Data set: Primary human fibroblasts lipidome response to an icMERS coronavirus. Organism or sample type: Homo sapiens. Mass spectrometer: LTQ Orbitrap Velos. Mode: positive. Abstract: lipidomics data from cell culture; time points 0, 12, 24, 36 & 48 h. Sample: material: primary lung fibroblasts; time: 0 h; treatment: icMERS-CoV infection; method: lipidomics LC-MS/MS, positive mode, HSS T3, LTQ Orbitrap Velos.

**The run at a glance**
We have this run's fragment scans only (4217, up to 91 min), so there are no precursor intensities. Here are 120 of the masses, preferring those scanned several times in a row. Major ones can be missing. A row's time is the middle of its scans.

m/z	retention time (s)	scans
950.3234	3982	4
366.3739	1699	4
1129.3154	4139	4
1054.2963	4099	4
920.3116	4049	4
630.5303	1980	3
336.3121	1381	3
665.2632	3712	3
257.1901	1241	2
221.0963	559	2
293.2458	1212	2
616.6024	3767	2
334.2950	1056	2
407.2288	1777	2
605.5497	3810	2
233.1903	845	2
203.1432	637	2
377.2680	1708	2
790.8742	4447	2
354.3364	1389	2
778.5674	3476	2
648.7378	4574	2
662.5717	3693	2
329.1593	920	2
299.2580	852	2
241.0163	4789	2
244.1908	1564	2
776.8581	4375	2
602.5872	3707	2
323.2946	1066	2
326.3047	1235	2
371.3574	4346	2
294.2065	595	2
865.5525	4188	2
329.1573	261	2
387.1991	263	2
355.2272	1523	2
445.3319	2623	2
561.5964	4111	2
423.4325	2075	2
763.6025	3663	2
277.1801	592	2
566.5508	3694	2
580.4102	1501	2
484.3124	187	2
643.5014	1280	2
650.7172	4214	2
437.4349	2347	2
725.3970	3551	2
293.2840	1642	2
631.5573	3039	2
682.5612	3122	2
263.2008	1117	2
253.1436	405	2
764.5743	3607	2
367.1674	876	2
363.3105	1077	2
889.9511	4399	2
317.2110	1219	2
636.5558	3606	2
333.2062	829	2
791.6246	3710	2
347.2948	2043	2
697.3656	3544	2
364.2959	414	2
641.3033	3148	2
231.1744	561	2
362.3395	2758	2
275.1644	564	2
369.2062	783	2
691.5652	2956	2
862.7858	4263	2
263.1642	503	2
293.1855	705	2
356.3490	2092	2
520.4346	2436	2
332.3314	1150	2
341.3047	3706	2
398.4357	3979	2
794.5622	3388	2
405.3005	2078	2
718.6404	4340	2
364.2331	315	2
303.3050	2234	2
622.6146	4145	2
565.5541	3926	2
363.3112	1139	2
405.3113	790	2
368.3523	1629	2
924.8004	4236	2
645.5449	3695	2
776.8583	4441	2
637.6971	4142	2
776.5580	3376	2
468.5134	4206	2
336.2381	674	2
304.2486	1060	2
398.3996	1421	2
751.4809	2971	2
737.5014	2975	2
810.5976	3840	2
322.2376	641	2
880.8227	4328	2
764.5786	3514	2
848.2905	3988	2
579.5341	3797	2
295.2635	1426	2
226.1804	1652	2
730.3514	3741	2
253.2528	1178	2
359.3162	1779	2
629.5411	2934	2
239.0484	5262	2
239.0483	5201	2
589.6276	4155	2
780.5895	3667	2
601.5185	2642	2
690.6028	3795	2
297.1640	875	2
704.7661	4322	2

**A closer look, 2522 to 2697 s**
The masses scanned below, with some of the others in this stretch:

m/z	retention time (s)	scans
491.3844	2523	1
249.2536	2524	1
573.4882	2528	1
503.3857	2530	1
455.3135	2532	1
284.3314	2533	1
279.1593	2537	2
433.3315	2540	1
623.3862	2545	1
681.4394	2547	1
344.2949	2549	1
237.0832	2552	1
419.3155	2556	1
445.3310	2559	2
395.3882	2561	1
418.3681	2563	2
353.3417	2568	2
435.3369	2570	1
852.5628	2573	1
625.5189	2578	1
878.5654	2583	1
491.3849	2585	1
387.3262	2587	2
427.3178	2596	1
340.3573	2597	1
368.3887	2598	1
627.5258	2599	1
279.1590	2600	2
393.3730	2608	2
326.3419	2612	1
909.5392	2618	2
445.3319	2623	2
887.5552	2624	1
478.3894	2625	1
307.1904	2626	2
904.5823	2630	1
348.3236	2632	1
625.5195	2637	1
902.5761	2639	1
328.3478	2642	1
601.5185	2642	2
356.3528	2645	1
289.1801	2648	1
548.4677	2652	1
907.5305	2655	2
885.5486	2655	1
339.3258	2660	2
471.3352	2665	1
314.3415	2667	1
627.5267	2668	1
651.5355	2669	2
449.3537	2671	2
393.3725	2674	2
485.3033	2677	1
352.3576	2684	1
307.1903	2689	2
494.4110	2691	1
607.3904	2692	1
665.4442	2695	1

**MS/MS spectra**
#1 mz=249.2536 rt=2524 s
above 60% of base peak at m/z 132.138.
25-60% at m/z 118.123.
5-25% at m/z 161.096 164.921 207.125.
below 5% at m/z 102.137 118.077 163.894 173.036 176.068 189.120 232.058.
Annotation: By mass alone: 132.138 C7H18NO+, 118.123 C6H16NO+. Formula: undetermined. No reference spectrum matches.

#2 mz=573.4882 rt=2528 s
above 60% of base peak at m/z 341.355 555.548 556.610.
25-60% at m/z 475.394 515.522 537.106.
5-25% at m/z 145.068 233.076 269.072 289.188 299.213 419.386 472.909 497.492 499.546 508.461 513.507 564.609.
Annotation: Best ion formula, uncertain: C37H65O4+. This scan alone may not settle the call. Much of the strong signal is not assigned to this ion.

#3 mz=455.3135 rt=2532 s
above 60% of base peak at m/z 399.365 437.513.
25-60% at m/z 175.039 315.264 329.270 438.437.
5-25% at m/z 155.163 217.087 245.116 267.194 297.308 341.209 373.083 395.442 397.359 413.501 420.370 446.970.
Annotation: Best ion formula, uncertain: C27H44NaO4+. This scan alone may not settle the call.

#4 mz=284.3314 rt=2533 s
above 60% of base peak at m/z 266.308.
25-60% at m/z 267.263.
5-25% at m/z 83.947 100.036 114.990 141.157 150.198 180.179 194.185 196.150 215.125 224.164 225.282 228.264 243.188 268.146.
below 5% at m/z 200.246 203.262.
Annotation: Best ion formula, uncertain: C19H42N+. Much of the strong signal is not assigned to this ion.

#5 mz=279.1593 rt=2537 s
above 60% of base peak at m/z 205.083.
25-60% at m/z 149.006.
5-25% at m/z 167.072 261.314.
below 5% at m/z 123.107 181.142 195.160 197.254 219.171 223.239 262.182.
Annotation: Composition C16H23O4+; not identified further. This scan alone may not settle the call. Much of the strong signal is not assigned to this ion.

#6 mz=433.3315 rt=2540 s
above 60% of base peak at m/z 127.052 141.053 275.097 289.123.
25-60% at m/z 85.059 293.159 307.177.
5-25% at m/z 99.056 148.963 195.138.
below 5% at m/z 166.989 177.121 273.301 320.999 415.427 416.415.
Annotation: Best ion formula, uncertain: C27H45O4+. This scan alone may not settle the call. Much of the strong signal is not assigned to this ion.

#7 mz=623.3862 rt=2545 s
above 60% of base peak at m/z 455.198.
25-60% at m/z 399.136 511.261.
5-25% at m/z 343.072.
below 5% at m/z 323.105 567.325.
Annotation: Tentative formulas, best first: C38H56O5P+ 0.30. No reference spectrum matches.

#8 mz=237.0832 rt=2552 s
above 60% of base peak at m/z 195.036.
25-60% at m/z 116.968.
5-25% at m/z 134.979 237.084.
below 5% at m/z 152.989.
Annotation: Likely inorganic or metal-containing ion. Estimated probability 0.93.

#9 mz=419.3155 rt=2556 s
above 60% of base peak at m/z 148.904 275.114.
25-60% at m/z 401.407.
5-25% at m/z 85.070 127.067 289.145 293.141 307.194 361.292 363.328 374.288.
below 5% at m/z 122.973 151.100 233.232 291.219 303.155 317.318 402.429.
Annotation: Composition C26H43O4+; not identified further. This scan alone may not settle the call. Much of the strong signal is not assigned to this ion.

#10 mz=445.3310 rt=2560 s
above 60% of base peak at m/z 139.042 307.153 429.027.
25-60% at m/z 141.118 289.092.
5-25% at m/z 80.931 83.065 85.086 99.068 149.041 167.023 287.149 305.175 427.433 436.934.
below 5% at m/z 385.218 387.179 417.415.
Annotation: Best ion formula, uncertain: C28H45O4+. This scan alone may not settle the call. Much of the strong signal is not assigned to this ion.

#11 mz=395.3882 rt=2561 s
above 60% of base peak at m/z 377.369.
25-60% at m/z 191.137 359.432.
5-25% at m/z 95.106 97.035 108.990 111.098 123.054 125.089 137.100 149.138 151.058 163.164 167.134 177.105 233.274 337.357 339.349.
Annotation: Composition C26H51O2+; not identified further. This scan alone may not settle the call. Much of the strong signal is not assigned to this ion.

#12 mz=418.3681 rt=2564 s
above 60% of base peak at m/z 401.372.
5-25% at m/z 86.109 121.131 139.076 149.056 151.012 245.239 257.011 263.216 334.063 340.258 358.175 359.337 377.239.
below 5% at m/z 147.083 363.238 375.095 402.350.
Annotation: Best ion formula, uncertain: C27H48NO2+. Much of the strong signal is not assigned to this ion.

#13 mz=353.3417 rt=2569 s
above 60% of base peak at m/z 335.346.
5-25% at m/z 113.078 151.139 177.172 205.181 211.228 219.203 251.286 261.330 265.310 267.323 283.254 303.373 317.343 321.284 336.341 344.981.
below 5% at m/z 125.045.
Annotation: Composition C23H45O2+; not identified further. This scan alone may not settle the call. Much of the strong signal is not assigned to this ion.

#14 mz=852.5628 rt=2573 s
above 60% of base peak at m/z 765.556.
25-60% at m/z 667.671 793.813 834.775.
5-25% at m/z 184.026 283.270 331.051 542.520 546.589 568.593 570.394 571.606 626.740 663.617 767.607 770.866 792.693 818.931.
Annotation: Best ion formula, uncertain: C43H83NO13P+. Another ion of the same compound would help confirm this.

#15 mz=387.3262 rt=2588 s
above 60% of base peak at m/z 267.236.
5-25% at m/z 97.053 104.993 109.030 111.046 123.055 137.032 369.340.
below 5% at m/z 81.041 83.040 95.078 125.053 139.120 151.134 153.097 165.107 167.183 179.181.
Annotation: Composition C26H43O2+; not identified further. This scan alone may not settle the call. Much of the strong signal is not assigned to this ion.

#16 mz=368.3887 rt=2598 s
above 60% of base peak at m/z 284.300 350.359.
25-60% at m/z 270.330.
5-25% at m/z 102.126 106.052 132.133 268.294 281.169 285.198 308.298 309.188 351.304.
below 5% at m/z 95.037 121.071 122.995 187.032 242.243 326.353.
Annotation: Best ion formula, uncertain: C24H50NO+. This scan alone may not settle the call. Much of the strong signal is not assigned to this ion.

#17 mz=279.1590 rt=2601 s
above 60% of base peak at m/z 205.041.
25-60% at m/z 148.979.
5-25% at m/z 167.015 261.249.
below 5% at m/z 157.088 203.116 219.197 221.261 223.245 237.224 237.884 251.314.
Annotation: Composition C16H23O4+; not identified further. This scan alone may not settle the call. Much of the strong signal is not assigned to this ion.

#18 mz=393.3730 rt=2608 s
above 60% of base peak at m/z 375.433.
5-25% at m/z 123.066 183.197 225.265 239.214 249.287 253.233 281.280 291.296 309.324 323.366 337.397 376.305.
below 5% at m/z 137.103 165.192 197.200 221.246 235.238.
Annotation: Best ion formula, uncertain: C26H49O2+. This scan alone may not settle the call. Much of the strong signal is not assigned to this ion.

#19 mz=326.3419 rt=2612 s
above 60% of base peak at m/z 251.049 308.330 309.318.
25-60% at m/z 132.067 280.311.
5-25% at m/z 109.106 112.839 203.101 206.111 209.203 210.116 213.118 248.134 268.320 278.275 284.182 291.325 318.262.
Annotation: Best ion formula, uncertain: C21H44NO+. Much of the strong signal is not assigned to this ion.

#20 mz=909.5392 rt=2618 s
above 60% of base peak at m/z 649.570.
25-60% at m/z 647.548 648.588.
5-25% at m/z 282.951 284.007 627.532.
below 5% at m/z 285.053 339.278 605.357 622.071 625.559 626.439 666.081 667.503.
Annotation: Tentatively the lipid PI 38:5 (C47H81O13P, [M+Na]+). The selected precursor is its M+2 isotope peak. Estimated probability 0.69.

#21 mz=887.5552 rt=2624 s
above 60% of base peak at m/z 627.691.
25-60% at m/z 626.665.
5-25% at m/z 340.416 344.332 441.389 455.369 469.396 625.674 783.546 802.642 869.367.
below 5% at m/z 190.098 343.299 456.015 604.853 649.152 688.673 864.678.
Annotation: Best ion formula, uncertain: C47H82O13P+. The selected precursor is its M+2 isotope peak.

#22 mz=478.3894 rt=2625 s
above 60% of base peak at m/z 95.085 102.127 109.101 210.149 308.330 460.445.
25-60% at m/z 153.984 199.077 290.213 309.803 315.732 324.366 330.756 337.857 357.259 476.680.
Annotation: Best ion formula, uncertain: C29H52NO4+.

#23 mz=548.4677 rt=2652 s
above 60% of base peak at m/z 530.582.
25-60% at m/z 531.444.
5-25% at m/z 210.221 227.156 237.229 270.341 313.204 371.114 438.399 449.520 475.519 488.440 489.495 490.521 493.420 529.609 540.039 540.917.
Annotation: Best ion formula, uncertain: C34H62NO4+. Much of the strong signal is not assigned to this ion.

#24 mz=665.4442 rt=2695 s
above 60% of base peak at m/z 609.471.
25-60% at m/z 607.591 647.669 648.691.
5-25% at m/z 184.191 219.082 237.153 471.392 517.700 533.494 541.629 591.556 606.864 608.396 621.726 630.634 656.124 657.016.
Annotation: Best ion formula, uncertain: C39H58FN4O4+. This scan alone may not settle the call. Much of the strong signal is not assigned to this ion.

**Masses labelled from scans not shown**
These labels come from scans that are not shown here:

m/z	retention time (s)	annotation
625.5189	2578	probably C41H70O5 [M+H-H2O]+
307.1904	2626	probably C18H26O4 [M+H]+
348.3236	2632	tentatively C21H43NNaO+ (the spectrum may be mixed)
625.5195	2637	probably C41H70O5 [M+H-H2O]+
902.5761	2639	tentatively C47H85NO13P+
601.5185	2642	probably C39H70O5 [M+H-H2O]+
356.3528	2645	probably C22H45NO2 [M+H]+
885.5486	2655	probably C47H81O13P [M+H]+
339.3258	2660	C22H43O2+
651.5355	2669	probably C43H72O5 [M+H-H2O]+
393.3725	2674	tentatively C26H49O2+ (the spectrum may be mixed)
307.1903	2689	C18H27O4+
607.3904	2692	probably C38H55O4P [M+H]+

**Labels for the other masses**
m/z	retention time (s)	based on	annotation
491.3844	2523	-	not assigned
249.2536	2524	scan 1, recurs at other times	not assigned (perhaps background, or a peak's tail)
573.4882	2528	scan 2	tentatively C37H65O4+ (the spectrum may be mixed)
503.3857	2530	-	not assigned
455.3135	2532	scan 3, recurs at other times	tentatively C27H44NaO4+ (perhaps background, or a peak's tail)
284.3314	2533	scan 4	tentatively C19H42N+ (the spectrum may be mixed)
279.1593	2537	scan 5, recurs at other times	probably C16H23O4+ (the spectrum may be mixed) (perhaps background, or a peak's tail)
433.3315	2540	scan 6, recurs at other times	tentatively C27H45O4+ (the spectrum may be mixed) (perhaps background, or a peak's tail)
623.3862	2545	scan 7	not assigned
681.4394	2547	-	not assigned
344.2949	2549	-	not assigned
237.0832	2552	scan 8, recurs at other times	probably an inorganic or metal-containing ion (perhaps background, or a peak's tail)
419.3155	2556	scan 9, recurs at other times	probably C26H43O4+ (the spectrum may be mixed) (perhaps background, or a peak's tail)
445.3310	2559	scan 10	tentatively C28H45O4+ (the spectrum may be mixed)
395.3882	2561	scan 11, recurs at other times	probably C26H51O2+ (the spectrum may be mixed) (perhaps background, or a peak's tail)
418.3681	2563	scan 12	tentatively C27H48NO2+ (the spectrum may be mixed)
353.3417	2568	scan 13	probably C23H45O2+ (the spectrum may be mixed)
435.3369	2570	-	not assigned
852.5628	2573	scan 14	tentatively C43H83NO13P+
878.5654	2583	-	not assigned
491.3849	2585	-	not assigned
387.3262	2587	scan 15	probably C26H43O2+ (the spectrum may be mixed)
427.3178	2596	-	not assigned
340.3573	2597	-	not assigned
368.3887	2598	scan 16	tentatively C24H50NO+ (the spectrum may be mixed)
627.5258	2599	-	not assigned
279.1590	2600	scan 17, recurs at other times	probably C16H23O4+ (the spectrum may be mixed) (perhaps background, or a peak's tail)
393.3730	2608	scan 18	tentatively C26H49O2+ (the spectrum may be mixed)
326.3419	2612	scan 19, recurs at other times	tentatively C21H44NO+ (the spectrum may be mixed) (perhaps background, or a peak's tail)
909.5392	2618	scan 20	perhaps an isotope peak of C47H81NaO13P+
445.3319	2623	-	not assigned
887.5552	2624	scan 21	perhaps an isotope peak of C47H82O13P+
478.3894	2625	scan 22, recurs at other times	tentatively C29H52NO4+ (perhaps background, or a peak's tail)
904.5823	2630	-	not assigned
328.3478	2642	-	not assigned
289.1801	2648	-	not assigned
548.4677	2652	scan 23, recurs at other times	tentatively C34H62NO4+ (the spectrum may be mixed) (perhaps background, or a peak's tail)
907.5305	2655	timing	probably [M+Na]+ of the molecule that gives 885.5486 (C47H81O13P)
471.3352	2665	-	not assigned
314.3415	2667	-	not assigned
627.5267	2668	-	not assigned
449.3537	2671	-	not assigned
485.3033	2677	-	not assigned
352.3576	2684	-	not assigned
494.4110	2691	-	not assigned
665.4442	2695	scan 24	tentatively C39H58FN4O4+ (the spectrum may be mixed)

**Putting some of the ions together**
- At 2655 s, 2 masses probably come from one molecule, C47H81O13P: 885.5486 [M+H]+ and 907.5305 [M+Na]+.